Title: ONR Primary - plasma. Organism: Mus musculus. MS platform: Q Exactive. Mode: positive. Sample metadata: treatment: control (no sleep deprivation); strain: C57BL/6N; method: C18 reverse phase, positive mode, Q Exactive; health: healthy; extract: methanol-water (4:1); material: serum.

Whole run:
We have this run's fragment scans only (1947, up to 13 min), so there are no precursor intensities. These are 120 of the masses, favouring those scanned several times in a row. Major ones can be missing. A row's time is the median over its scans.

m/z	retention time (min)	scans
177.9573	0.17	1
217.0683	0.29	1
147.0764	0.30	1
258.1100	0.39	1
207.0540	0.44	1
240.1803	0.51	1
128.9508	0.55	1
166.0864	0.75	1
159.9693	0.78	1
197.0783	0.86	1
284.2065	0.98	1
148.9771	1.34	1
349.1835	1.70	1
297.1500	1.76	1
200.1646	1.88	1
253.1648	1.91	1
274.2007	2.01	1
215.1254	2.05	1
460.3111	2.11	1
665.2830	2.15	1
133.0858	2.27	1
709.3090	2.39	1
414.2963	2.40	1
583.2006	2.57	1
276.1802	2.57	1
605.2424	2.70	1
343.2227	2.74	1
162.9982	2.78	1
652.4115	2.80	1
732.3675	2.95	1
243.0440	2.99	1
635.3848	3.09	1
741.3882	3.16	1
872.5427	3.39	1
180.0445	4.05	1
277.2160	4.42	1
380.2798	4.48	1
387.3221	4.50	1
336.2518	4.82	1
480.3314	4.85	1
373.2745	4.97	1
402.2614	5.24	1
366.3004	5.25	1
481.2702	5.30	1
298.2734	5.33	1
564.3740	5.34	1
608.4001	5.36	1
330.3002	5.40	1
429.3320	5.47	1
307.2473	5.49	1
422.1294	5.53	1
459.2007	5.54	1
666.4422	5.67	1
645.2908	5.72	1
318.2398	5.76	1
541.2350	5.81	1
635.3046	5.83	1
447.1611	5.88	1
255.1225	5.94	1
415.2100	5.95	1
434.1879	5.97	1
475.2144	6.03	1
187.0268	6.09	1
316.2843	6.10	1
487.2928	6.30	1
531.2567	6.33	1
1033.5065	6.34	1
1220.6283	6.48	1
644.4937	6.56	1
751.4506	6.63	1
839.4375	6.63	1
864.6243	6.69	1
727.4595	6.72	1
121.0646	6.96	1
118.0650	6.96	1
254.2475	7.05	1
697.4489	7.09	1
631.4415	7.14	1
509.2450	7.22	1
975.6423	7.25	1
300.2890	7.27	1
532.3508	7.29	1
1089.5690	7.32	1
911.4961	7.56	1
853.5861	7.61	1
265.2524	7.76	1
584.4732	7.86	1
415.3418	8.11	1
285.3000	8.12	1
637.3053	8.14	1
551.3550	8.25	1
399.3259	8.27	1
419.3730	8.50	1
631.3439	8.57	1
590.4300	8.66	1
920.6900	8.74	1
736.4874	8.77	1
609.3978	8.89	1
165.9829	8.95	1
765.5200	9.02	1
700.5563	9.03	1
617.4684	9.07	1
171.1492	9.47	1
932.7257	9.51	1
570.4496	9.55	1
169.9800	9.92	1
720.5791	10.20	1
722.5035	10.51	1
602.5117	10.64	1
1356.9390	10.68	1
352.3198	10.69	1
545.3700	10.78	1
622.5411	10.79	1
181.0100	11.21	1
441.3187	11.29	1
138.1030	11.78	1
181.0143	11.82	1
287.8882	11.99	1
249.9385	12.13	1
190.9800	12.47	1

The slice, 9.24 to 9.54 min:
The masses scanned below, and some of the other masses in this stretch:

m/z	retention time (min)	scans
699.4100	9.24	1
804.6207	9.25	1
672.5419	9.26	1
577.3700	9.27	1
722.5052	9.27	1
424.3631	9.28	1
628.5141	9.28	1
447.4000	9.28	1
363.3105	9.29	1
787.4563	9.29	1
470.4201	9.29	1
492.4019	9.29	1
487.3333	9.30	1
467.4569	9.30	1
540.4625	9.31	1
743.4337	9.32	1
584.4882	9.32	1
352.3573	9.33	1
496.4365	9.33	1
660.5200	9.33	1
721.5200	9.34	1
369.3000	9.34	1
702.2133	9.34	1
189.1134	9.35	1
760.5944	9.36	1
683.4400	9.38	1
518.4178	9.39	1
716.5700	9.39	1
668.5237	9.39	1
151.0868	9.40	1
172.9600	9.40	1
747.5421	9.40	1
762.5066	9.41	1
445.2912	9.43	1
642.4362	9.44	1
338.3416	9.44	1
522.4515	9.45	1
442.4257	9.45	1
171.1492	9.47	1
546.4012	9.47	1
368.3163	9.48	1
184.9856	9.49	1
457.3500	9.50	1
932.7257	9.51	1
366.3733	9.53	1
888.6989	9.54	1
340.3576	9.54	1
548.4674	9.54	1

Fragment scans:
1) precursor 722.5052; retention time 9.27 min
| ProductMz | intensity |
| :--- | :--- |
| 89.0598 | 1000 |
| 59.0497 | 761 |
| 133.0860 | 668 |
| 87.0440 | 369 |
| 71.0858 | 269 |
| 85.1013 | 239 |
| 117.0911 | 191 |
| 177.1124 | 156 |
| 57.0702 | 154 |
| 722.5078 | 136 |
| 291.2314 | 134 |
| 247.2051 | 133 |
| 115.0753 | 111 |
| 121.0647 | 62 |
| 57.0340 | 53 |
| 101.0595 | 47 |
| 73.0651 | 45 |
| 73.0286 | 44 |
[M+NH4]+ of C37H68O12; a weak lead is CCCCCCCCCc1ccc(OCCOCCOCCOCCOCCOCCOCCOCCOCCOCCOCCO)cc1 or something close to it. (p = 0.52).
Candidates for C37H68O12 [M+NH4]+, with the chance of each: CCCCCCCCCc1ccc(OCCOCCOCCOCCOCCOCCOCCOCCOCCOCCOCCO)cc1: 0.37 | CCCCCCC(C)(C)c1ccc(OCCOCCOCCOCCOCCOCCOCCOCCOCCOCCOCCO)cc1: 0.11 | CCC(C)CCC(CC)c1ccc(OCCOCCOCCOCCOCCOCCOCCOCCOCCOCCOCCO)cc1: 0.06 | something else: 0.46
Assigned peaks: 57.0340 C3H5O+ | 57.0702 C4H9+ | 59.0497 C3H7O+ | 71.0858 C5H11+ | 73.0286 C3H5O2+ | 73.0651 C4H9O+ | 85.1013 C6H13+ | 87.0440 C4H7O2+ | 89.0598 C4H9O2+ | 101.0595 C5H9O2+ | 115.0753 C6H11O2+ | 117.0911 C6H13O2+ | 121.0647 C8H9O+ | 177.1124 C8H17O4+ | 247.2051 C17H27O+ | 291.2314 C19H31O2+ | 722.5078 C37H72NO12+ precursor

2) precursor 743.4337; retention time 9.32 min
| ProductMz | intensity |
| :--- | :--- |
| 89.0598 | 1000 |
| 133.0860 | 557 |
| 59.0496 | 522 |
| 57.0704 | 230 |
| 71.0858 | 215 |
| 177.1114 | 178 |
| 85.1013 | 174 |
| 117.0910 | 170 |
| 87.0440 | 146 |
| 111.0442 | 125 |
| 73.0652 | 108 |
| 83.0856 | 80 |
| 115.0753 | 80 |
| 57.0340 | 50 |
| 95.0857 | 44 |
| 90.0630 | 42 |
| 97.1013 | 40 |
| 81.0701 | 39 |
Appears at about the same time as scan 1, and the two masses fit one molecule, C37H68O12, as [M+NH4]+ there and [M+K]+ here. [M+K]+ of C37H68O12; a weak lead is CCCCCCCCCc1ccc(OCCOCCOCCOCCOCCOCCOCCOCCOCCOCCOCCO)cc1 or something close to it. Another ion of the same compound would help confirm this. (p = 0.51).
Assigned peaks: 57.0340 C3H5O+ | 57.0704 C4H9+ | 59.0496 C3H7O+ | 71.0858 C5H11+ | 73.0652 C4H9O+ | 83.0856 C6H11+ | 85.1013 C6H13+ | 87.0440 C4H7O2+ | 89.0598 C4H9O2+ | 95.0857 C7H11+ | 97.1013 C7H13+ | 111.0442 C6H7O2+ | 115.0753 C6H11O2+ | 117.0910 C6H13O2+ | 177.1114 C8H17O4+

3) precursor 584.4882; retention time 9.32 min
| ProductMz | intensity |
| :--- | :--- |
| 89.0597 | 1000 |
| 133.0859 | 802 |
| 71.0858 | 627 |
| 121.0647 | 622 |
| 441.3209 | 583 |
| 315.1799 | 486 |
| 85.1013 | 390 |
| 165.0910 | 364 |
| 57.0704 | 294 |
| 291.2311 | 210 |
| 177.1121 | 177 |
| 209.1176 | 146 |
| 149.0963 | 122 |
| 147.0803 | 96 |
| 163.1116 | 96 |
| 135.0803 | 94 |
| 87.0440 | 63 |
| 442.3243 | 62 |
C34H66NO6+; most likely C34H62O6 as [M+NH4]+. No structure assigned. (p = 0.92).
Assigned peaks: 57.0704 C4H9+ | 71.0858 C5H11+ | 85.1013 C6H13+ | 87.0440 C4H7O2+ | 121.0647 C8H9O+ | 135.0803 C9H11O+ | 147.0803 C10H11O+ | 149.0963 C10H13O+ | 163.1116 C11H15O+ | 165.0910 C10H13O2+ | 209.1176 C12H17O3+ | 291.2311 C19H31O2+ | 315.1799 C16H27O6+ | 441.3209 C25H45O6+

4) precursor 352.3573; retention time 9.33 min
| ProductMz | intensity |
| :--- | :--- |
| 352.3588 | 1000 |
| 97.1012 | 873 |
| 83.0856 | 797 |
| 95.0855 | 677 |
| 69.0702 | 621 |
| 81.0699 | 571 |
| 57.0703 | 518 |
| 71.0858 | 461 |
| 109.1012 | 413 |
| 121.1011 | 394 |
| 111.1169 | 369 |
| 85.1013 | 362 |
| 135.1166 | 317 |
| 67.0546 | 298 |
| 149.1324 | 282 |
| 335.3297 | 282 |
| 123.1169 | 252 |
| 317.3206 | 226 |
C23H46NO+; most likely C23H45NO as [M+H]+. No structure assigned. (p = 0.92). Likely class: Fatty Acyls.
Assigned peaks: 57.0703 C4H9+ | 67.0546 C5H7+ | 69.0702 C5H9+ | 71.0858 C5H11+ | 81.0699 C6H9+ | 83.0856 C6H11+ | 85.1013 C6H13+ | 95.0855 C7H11+ | 97.1012 C7H13+ | 109.1012 C8H13+ | 111.1169 C8H15+ | 121.1011 C9H13+ | 123.1169 C9H15+ | 135.1166 C10H15+ | 149.1324 C11H17+ | 317.3206 C23H41+ (loss of H2O + NH3) | 335.3297 C23H43O+ (loss of NH3) | 352.3588 C23H46NO+ precursor

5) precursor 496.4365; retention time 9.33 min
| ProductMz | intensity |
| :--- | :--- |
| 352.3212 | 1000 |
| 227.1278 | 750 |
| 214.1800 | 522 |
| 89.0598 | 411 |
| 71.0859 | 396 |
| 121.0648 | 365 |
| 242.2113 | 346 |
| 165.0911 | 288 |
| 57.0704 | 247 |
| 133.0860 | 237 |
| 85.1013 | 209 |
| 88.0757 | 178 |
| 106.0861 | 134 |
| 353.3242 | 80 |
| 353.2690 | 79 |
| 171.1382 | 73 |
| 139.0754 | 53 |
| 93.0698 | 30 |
Ion formula probably C30H58NO4+. (p = 0.57).
Assigned peaks: 57.0704 C4H9+ | 71.0859 C5H11+ | 85.1013 C6H13+ | 88.0757 C4H10NO+ | 106.0861 C4H12NO2+ | 121.0648 C8H9O+ | 139.0754 C8H11O2+ | 165.0911 C10H13O2+ | 171.1382 C10H19O2+ | 214.1800 C12H24NO2+ | 227.1278 C12H19O4+ | 242.2113 C14H28NO2+ | 352.3212 C22H42NO2+ | 353.2690 C21H37O4+

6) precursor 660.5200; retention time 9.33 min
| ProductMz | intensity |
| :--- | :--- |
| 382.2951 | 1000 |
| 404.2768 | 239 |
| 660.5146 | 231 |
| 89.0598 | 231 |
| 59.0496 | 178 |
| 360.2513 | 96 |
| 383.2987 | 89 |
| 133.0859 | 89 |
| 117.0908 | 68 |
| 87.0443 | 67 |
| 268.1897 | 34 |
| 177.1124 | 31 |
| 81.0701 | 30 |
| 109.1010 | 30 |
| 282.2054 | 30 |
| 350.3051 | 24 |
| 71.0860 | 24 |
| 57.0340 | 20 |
By mass alone: 117.0908 C6H13O2+, 89.0598 C4H9O2+, 87.0443 C4H7O2+, 59.0496 C3H7O+.

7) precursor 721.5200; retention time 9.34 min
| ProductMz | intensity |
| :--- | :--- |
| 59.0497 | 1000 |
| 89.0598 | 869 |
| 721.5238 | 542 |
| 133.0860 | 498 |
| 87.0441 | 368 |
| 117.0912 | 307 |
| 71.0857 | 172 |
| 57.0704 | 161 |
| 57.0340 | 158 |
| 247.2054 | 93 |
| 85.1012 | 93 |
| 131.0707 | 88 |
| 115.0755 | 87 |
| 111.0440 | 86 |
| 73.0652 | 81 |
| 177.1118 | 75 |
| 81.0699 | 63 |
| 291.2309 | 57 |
C40H74NaO9+; most likely C40H74O9 as [M+Na]+. No structure assigned. Another ion of the same compound would help confirm this. (p = 0.73).
Assigned peaks: 57.0340 C3H5O+ | 57.0704 C4H9+ | 59.0497 C3H7O+ | 71.0857 C5H11+ | 73.0652 C4H9O+ | 81.0699 C6H9+ | 85.1012 C6H13+ | 87.0441 C4H7O2+ | 111.0440 C6H7O2+ | 115.0755 C6H11O2+ | 117.0912 C6H13O2+ | 131.0707 C6H11O3+ | 247.2054 C17H27O+ | 291.2309 C19H31O2+ | 721.5238 C40H74NaO9+ precursor

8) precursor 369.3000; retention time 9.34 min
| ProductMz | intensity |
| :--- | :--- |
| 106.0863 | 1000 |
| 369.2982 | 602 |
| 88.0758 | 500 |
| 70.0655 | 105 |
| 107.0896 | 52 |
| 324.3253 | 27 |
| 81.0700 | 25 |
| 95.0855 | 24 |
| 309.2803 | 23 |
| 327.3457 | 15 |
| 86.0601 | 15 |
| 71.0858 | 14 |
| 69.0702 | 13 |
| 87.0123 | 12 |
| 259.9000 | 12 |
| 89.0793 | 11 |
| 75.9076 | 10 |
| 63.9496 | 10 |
By mass alone: 106.0863 C4H12NO2+, 88.0758 C4H10NO+, 70.0655 C4H8N+.

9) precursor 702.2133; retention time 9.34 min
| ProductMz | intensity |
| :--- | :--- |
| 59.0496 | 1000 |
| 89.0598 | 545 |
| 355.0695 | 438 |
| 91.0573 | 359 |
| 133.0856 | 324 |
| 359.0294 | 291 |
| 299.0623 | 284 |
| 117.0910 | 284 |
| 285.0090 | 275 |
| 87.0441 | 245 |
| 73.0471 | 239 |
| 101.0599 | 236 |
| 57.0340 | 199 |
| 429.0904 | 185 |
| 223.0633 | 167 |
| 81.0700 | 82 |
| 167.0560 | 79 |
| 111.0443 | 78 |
Likely siloxane background ion. (p = 0.95)

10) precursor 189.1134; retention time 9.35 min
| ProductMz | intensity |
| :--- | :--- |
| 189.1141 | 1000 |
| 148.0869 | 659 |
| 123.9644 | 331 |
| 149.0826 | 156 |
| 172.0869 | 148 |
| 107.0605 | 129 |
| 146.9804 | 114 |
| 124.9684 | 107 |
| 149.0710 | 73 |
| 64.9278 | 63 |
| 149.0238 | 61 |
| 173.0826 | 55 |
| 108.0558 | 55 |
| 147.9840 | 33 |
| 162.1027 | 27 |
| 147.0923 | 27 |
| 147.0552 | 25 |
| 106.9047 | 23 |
Composition C10H13N4+; not identified further. This scan alone may not settle the call. (p = 0.97).
Assigned peaks: 107.0605 C6H7N2+ (loss of C4H6N2) | 108.0558 C5H6N3+ (loss of C5H7N) | 147.0923 C9H11N2+ (loss of CH2N2) | 148.0869 C8H10N3+ (loss of C2H3N) | 149.0826 C7H9N4+ (loss of C3H4) | 162.1027 C9H12N3+ (loss of HCN) | 172.0869 C10H10N3+ (loss of NH3) | 173.0826 C9H9N4+ (loss of CH4) | 189.1141 C10H13N4+ precursor

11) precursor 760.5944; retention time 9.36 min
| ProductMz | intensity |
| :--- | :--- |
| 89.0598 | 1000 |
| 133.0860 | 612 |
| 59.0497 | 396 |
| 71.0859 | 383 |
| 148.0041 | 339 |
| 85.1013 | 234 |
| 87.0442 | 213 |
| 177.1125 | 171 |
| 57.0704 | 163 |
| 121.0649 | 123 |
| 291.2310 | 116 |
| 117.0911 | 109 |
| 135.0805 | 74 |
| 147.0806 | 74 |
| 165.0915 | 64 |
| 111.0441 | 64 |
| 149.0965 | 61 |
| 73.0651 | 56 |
C42H82NO10+; most likely C42H78O10 as [M+NH4]+. No structure assigned. (p = 0.90). Likely class: Phenol ethers.
Candidates for C42H78O10 [M+NH4]+, with the chance of each: CCCCCCCCCCCCCCCCCCc1ccc(OCCOCCOCCOCCOCCOCCOCCOCCOCCO)cc1: 0.12 | CCCCCCCCCc1cccc(CCCCCCCCC)c1OCCOCCOCCOCCOCCOCCOCCOCCOCCO: 0.07 | CCCCCCCCCc1ccc(OCCOCCOCCOCCOCCOCCOCCOCCOCCO)c(CCCCCCCCC)c1: 0.06 | something else: 0.75
Assigned peaks: 57.0704 C4H9+ | 59.0497 C3H7O+ | 71.0859 C5H11+ | 73.0651 C4H9O+ | 85.1013 C6H13+ | 87.0442 C4H7O2+ | 111.0441 C6H7O2+ | 117.0911 C6H13O2+ | 121.0649 C8H9O+ | 135.0805 C9H11O+ | 147.0806 C10H11O+ | 149.0965 C10H13O+ | 165.0915 C10H13O2+ | 291.2310 C19H31O2+

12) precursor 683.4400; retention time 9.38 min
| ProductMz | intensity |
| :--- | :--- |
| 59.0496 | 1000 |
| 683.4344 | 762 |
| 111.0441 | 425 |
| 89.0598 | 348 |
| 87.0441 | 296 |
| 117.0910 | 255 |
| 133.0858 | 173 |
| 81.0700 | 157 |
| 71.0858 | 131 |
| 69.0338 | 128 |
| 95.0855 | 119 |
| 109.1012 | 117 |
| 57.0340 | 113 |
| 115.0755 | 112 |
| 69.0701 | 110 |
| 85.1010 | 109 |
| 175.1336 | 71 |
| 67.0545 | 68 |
By mass alone: 117.0910 C6H13O2+, 115.0755 C6H11O2+, 111.0441 C6H7O2+, 109.1012 C8H13+, 95.0855 C7H11+, 89.0598 C4H9O2+, 87.0441 C4H7O2+, 85.1010 C6H13+, 81.0700 C6H9+, 71.0858 C5H11+, 69.0701 C5H9+, 69.0338 C4H5O+, 67.0545 C5H7+, 59.0496 C3H7O+, 57.0340 C3H5O+.

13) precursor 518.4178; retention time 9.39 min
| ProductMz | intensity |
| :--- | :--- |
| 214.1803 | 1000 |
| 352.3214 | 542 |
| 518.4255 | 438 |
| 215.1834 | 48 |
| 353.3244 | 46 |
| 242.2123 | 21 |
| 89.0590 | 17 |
Candidate ion formulas, none certain: C32H56NO4+ 0.33.

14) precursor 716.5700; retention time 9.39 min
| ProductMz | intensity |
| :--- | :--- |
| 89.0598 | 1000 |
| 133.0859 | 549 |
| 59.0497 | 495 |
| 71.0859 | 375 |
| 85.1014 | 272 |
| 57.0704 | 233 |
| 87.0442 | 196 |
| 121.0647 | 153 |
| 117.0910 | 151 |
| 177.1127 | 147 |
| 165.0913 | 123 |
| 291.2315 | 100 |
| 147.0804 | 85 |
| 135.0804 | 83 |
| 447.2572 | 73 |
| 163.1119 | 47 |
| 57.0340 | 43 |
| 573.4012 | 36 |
[M+NH4]+ of C40H74O9; a weak lead is CCCCCCCCCCCCCCCCCCc1ccc(OCCOCCOCCOCCOCCOCCOCCOCCO)cc1 or something close to it. (p = 0.52). Likely class: Phenol ethers.
Candidates for C40H74O9 [M+NH4]+, with the chance of each: CCCCCCCCCCCCCCCCCCc1ccc(OCCOCCOCCOCCOCCOCCOCCOCCO)cc1: 0.11 | something else: 0.89
Assigned peaks: 57.0340 C3H5O+ | 57.0704 C4H9+ | 59.0497 C3H7O+ | 71.0859 C5H11+ | 85.1014 C6H13+ | 87.0442 C4H7O2+ | 117.0910 C6H13O2+ | 121.0647 C8H9O+ | 135.0804 C9H11O+ | 147.0804 C10H11O+ | 163.1119 C11H15O+ | 165.0913 C10H13O2+ | 291.2315 C19H31O2+ | 447.2572 C22H39O9+

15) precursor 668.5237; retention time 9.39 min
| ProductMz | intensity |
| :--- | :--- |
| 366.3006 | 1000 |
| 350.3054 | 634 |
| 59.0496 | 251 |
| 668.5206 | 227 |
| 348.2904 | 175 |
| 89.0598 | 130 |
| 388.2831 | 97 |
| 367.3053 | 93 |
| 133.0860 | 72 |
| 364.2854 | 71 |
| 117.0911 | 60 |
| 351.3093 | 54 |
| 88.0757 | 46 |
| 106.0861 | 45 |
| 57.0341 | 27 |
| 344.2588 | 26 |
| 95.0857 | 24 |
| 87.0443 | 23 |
Ion formula probably C42H70NO5+. (p = 0.82).
Assigned peaks: 59.0496 C3H7O+ | 88.0757 C4H10NO+ | 106.0861 C4H12NO2+ | 117.0911 C6H13O2+ | 348.2904 C22H38NO2+ | 350.3054 C22H40NO2+ | 364.2854 C22H38NO3+ | 366.3006 C22H40NO3+ | 388.2831 C24H38NO3+ | 668.5206 C42H70NO5+ precursor

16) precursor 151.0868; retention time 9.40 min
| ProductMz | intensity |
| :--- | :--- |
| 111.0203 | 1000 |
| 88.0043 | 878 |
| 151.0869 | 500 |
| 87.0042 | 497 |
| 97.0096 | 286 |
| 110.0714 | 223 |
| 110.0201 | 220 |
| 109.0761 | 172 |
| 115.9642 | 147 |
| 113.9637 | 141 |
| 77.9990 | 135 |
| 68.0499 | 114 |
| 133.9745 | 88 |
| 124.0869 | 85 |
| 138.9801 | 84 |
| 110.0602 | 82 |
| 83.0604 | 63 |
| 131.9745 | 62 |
Ion formula probably C8H11N2O+. Much of the strong signal is not assigned to this ion.

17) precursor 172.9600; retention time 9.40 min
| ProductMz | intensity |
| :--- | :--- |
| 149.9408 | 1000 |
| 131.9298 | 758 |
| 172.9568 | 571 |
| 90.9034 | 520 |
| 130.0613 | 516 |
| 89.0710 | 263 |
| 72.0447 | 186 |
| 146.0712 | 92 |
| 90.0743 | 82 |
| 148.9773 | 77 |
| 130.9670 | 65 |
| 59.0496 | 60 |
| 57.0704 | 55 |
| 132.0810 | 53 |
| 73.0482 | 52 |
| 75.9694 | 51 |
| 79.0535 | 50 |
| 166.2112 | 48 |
No annotation.

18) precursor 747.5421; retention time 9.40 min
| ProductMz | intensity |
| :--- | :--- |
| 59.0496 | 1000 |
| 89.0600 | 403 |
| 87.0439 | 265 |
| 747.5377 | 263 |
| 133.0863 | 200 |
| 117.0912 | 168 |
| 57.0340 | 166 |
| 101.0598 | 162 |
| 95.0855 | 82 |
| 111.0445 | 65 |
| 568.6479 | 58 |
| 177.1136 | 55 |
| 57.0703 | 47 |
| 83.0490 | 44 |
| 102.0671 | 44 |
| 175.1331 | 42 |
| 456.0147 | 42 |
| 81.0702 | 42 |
By mass alone: 117.0912 C6H13O2+, 111.0445 C6H7O2+, 101.0598 C5H9O2+, 95.0855 C7H11+, 89.0600 C4H9O2+, 87.0439 C4H7O2+, 59.0496 C3H7O+, 57.0340 C3H5O+. Candidate ion formulas, none certain: C44H75O9+ 0.22.

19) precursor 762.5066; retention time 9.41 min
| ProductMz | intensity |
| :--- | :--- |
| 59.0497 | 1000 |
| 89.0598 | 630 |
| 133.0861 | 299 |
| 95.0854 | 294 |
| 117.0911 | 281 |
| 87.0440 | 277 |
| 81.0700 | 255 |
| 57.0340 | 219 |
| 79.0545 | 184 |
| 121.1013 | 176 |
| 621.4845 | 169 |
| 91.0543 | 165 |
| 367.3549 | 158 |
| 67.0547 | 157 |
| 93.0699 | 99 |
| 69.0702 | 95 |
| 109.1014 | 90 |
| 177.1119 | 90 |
Ion formula probably C43H73NO8P+. (p = 0.58).
Assigned peaks: 57.0340 C3H5O+ | 59.0497 C3H7O+ | 67.0547 C5H7+ | 69.0702 C5H9+ | 79.0545 C6H7+ | 81.0700 C6H9+ | 87.0440 C4H7O2+ | 91.0543 C7H7+ | 93.0699 C7H9+ | 95.0854 C7H11+ | 109.1014 C8H13+ | 117.0911 C6H13O2+ | 121.1013 C9H13+

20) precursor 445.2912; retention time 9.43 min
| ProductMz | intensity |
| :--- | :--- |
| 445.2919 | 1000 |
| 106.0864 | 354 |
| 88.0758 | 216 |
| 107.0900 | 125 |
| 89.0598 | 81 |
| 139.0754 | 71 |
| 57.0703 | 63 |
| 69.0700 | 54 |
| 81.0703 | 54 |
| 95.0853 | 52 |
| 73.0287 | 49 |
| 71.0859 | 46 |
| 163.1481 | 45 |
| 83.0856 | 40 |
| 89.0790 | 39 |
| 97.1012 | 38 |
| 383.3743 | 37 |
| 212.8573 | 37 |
By mass alone: 163.1481 C12H19+, 106.0864 C4H12NO2+, 97.1012 C7H13+, 95.0853 C7H11+, 89.0598 C4H9O2+, 88.0758 C4H10NO+, 83.0856 C6H11+, 81.0703 C6H9+, 73.0287 C3H5O2+, 71.0859 C5H11+, 69.0700 C5H9+, 57.0703 C4H9+.

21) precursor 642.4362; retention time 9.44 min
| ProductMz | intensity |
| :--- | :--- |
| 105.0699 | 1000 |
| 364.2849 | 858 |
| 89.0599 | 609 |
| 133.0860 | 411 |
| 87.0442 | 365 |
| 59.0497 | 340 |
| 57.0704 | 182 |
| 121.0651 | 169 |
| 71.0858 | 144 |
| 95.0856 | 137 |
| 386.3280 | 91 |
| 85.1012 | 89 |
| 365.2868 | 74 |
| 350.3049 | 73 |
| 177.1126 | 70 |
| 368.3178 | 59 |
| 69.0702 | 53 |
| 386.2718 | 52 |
By mass alone: 121.0651 C8H9O+, 105.0699 C8H9+, 95.0856 C7H11+, 89.0599 C4H9O2+, 87.0442 C4H7O2+, 85.1012 C6H13+, 71.0858 C5H11+, 69.0702 C5H9+, 59.0497 C3H7O+, 57.0704 C4H9+.

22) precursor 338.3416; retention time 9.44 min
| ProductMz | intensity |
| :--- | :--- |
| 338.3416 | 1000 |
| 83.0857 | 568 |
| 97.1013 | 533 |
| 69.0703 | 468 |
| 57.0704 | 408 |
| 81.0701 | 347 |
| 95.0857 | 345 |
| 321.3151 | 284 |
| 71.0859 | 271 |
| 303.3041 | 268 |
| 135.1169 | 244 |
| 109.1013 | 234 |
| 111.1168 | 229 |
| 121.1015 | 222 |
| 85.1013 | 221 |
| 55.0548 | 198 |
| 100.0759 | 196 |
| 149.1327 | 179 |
C22H44NO+; most likely C22H43NO as [M+H]+. No structure assigned. (p = 0.94). Likely class: Fatty Acyls.
Assigned peaks: 55.0548 C4H7+ | 57.0704 C4H9+ | 69.0703 C5H9+ | 71.0859 C5H11+ | 81.0701 C6H9+ | 83.0857 C6H11+ | 85.1013 C6H13+ | 95.0857 C7H11+ | 97.1013 C7H13+ | 100.0759 C5H10NO+ | 109.1013 C8H13+ | 111.1168 C8H15+ | 121.1015 C9H13+ | 135.1169 C10H15+ | 149.1327 C11H17+ | 303.3041 C22H39+ (loss of H2O + NH3) | 321.3151 C22H41O+ (loss of NH3) | 338.3416 C22H44NO+ precursor

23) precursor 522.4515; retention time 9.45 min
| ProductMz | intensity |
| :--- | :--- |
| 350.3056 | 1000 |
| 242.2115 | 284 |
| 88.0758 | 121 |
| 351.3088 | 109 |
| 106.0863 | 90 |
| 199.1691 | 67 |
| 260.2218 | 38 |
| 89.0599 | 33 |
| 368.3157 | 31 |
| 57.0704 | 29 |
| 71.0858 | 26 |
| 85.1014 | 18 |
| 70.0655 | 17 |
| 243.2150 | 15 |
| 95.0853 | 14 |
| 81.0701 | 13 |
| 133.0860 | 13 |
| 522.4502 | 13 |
Ion formula probably C32H60NO4+. (p = 0.79).
Assigned peaks: 88.0758 C4H10NO+ | 106.0863 C4H12NO2+ | 199.1691 C12H23O2+ | 242.2115 C14H28NO2+ | 350.3056 C22H40NO2+ | 522.4502 C32H60NO4+ precursor

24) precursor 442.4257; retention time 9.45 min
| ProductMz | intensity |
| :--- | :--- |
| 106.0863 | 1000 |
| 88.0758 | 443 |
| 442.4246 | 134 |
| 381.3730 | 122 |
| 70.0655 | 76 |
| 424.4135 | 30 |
[M+H]+ of C27H55NO3; a weak lead is N,N-bis(2-hydroxyethyl)tricosanamide, CCCCCCCCCCCCCCCCCCCCCCC(=O)N(CCO)CCO or something close to it. (p = 0.56). Likely class: Fatty Acyls.
Assigned peaks: 70.0655 C4H8N+ | 88.0758 C4H10NO+ | 106.0863 C4H12NO2+ | 381.3730 C25H49O2+ (loss of C2H7NO) | 442.4246 C27H56NO3+ precursor

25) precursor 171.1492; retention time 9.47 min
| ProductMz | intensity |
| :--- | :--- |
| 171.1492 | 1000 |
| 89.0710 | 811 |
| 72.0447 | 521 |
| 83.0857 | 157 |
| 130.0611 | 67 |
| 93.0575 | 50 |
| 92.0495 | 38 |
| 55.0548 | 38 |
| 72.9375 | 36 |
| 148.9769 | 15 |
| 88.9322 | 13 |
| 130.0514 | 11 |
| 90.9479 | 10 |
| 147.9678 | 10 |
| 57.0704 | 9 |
C9H19N2O+; most likely C9H18N2O as [M+H]+. No structure assigned. (p = 0.89).
Candidates for C9H18N2O [M+H]+, with the chance of each: 3-Cyclohexyl-1,1-dimethylurea, CN(C)C(=O)NC1CCCCC1: 0.28 | something else: 0.72
Assigned peaks: 55.0548 C4H7+ | 72.0447 C3H6NO+ (loss of C6H13N) | 83.0857 C6H11+ (loss of C3H8N2O) | 89.0710 C3H9N2O+ (loss of C6H10) | 92.0495 C6H6N+ | 171.1492 C9H19N2O+ precursor

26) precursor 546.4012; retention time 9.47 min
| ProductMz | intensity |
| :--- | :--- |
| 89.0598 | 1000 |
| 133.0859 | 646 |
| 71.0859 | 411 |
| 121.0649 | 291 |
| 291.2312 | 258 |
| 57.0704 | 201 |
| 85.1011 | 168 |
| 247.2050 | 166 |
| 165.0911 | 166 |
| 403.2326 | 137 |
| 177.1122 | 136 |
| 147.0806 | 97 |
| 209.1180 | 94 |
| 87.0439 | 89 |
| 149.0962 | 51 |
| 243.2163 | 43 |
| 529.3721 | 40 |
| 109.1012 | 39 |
[M+NH4]+ of C29H52O8; a weak lead is CCCCCCCCCc1ccc(OCCOCCOCCOCCOCCOCCOCCO)cc1 or something close to it. (p = 0.53). Likely class: Phenol ethers.
Candidates for C29H52O8 [M+NH4]+, with the chance of each: CCCCCCCCCc1ccc(OCCOCCOCCOCCOCCOCCOCCO)cc1: 0.33 | CCCCCCC(C)(C)c1ccc(OCCOCCOCCOCCOCCOCCOCCO)cc1: 0.09 | CCC(C)CCC(CC)c1ccc(OCCOCCOCCOCCOCCOCCOCCO)cc1: 0.04 | something else: 0.54
Assigned peaks: 57.0704 C4H9+ | 71.0859 C5H11+ | 85.1011 C6H13+ | 87.0439 C4H7O2+ | 121.0649 C8H9O+ | 147.0806 C10H11O+ | 149.0962 C10H13O+ | 165.0911 C10H13O2+ | 209.1180 C12H17O3+ | 247.2050 C17H27O+ | 291.2312 C19H31O2+ | 403.2326 C20H35O8+

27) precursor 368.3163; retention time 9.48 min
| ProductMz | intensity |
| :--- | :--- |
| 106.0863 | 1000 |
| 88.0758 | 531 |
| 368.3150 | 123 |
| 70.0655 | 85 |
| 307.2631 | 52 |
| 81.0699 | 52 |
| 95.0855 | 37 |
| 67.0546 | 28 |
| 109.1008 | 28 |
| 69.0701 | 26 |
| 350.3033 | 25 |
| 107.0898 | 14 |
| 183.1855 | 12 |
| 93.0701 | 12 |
Lipid FA 18:2 amide of diethanolamine (C22H41NO3, [M+H]+); chains and positions are not fixed. (p = 0.97).
Assigned peaks: 70.0655 C4H8N+ | 81.0699 C6H9+ | 88.0758 C4H10NO+ | 106.0863 C4H12NO2+ | 307.2631 C20H35O2+ (loss of C2H7NO) | 368.3150 C22H42NO3+ precursor

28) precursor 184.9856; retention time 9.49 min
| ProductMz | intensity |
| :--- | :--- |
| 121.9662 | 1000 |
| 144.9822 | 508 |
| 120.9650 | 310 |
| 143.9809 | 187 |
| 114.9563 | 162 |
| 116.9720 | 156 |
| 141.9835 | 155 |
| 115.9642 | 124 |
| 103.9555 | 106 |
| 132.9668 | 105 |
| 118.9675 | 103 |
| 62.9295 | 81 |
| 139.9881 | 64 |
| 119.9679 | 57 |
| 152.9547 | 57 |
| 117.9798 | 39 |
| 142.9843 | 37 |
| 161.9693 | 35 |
Likely inorganic or metal-containing ion. (p = 0.80)

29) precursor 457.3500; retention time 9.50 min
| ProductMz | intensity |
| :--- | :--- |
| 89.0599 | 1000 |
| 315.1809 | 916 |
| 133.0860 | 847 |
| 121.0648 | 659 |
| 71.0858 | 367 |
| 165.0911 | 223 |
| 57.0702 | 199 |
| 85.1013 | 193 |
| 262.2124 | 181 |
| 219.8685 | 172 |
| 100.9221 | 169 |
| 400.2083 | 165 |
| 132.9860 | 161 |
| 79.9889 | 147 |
By mass alone: 121.0648 C8H9O+, 89.0599 C4H9O2+, 85.1013 C6H13+, 71.0858 C5H11+, 57.0702 C4H9+.

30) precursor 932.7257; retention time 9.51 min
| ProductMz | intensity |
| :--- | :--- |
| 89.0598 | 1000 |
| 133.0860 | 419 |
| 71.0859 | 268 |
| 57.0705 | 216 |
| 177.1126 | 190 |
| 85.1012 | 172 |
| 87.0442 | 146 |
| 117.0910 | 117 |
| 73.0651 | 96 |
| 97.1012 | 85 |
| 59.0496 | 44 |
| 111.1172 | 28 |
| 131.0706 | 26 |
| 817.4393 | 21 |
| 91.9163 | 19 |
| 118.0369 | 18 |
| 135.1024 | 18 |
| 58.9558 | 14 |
C48H102NO15+; most likely C48H98O15 as [M+NH4]+. No structure assigned. (p = 0.80). Likely class: Organooxygen compounds.
Candidates for C48H98O15 [M+NH4]+, with the chance of each: CCCCCCCCCCCCCCOCC(C)OCC(C)OCC(C)OCC(C)OCC(C)OCC(C)OCCOCCOCCOCCOCCOCCOCCOCCO (in silico): 0.13 | something else: 0.87
Assigned peaks: 57.0705 C4H9+ | 59.0496 C3H7O+ | 71.0859 C5H11+ | 73.0651 C4H9O+ | 85.1012 C6H13+ | 87.0442 C4H7O2+ | 89.0598 C4H9O2+ | 97.1012 C7H13+ | 117.0910 C6H13O2+ | 177.1126 C8H17O4+

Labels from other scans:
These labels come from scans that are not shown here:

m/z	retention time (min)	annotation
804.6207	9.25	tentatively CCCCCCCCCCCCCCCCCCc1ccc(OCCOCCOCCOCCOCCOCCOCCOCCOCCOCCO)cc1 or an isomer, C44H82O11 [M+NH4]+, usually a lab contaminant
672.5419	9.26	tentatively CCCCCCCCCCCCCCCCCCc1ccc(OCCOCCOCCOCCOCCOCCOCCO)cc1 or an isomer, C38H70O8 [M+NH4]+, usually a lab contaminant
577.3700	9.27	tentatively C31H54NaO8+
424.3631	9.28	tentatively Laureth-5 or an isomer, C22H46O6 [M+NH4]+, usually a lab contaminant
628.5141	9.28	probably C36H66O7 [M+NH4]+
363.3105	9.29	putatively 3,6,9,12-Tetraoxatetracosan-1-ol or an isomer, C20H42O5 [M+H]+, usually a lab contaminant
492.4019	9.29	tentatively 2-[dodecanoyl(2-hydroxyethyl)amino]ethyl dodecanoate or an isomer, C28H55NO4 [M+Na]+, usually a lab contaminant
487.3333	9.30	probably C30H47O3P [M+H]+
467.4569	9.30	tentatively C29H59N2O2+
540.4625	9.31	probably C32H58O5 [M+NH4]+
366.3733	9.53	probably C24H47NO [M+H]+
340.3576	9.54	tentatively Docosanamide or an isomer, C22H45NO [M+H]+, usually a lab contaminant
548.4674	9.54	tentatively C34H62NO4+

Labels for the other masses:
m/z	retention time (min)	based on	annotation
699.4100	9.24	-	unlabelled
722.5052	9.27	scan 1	tentatively CCCCCCCCCc1ccc(OCCOCCOCCOCCOCCOCCOCCOCCOCCOCCOCCO)cc1 or an isomer, C37H68O12 [M+NH4]+, usually a lab contaminant
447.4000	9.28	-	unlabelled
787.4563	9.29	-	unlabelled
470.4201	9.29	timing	probably [M+H]+ of the molecule that gives 492.4019 (C28H55NO4), usually a lab contaminant
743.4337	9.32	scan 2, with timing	probably [M+K]+ of the molecule that gives 722.5052 (C37H68O12), usually a lab contaminant
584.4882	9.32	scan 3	probably C34H62O6 [M+NH4]+
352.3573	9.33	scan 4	probably C23H45NO [M+H]+
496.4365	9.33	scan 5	tentatively C30H58NO4+
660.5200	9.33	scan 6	unlabelled
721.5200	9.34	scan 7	probably C40H74O9 [M+Na]+
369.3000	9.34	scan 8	unlabelled
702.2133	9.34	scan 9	probably a siloxane background ion
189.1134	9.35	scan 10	probably C10H13N4+
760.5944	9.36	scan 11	probably C42H78O10 [M+NH4]+
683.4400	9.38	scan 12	unlabelled
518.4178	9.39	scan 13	unlabelled
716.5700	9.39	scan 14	tentatively CCCCCCCCCCCCCCCCCCc1ccc(OCCOCCOCCOCCOCCOCCOCCOCCO)cc1 or an isomer, C40H74O9 [M+NH4]+, usually a lab contaminant
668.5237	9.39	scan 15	tentatively C42H70NO5+
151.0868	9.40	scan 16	tentatively C8H11N2O+ (the spectrum may be mixed)
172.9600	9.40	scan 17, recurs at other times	unlabelled (perhaps background, or a peak's tail)
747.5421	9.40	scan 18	unlabelled
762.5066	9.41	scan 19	tentatively C43H73NO8P+
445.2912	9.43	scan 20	unlabelled
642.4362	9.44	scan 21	unlabelled
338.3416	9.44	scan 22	probably C22H43NO [M+H]+
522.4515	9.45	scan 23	tentatively C32H60NO4+
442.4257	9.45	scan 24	tentatively N,N-bis(2-hydroxyethyl)tricosanamide or an isomer, C27H55NO3 [M+H]+
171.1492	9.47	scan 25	probably C9H18N2O [M+H]+
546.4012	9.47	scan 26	tentatively CCCCCCCCCc1ccc(OCCOCCOCCOCCOCCOCCOCCO)cc1 or an isomer, C29H52O8 [M+NH4]+, usually a lab contaminant
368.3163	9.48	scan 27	FA 18:2 amide of diethanolamine, C22H41NO3 [M+H]+, usually a lab contaminant
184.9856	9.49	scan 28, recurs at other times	probably an inorganic or metal-containing ion (perhaps background, or a peak's tail)
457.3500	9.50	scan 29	unlabelled
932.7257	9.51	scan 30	probably C48H98O15 [M+NH4]+
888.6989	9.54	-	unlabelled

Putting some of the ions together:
- At 9.27 min, 2 masses probably come from one molecule, tentatively CCCCCCCCCc1ccc(OCCOCCOCCOCCOCCOCCOCCOCCOCCOCCOCCO)cc1 or an isomer (C37H68O12), usually a lab contaminant: 722.5052 [M+NH4]+ and 743.4337 [M+K]+.
- At 9.29 min, 2 masses probably come from one molecule, tentatively 2-[dodecanoyl(2-hydroxyethyl)amino]ethyl dodecanoate or an isomer (C28H55NO4), usually a lab contaminant: 492.4019 [M+Na]+ and 470.4201 [M+H]+.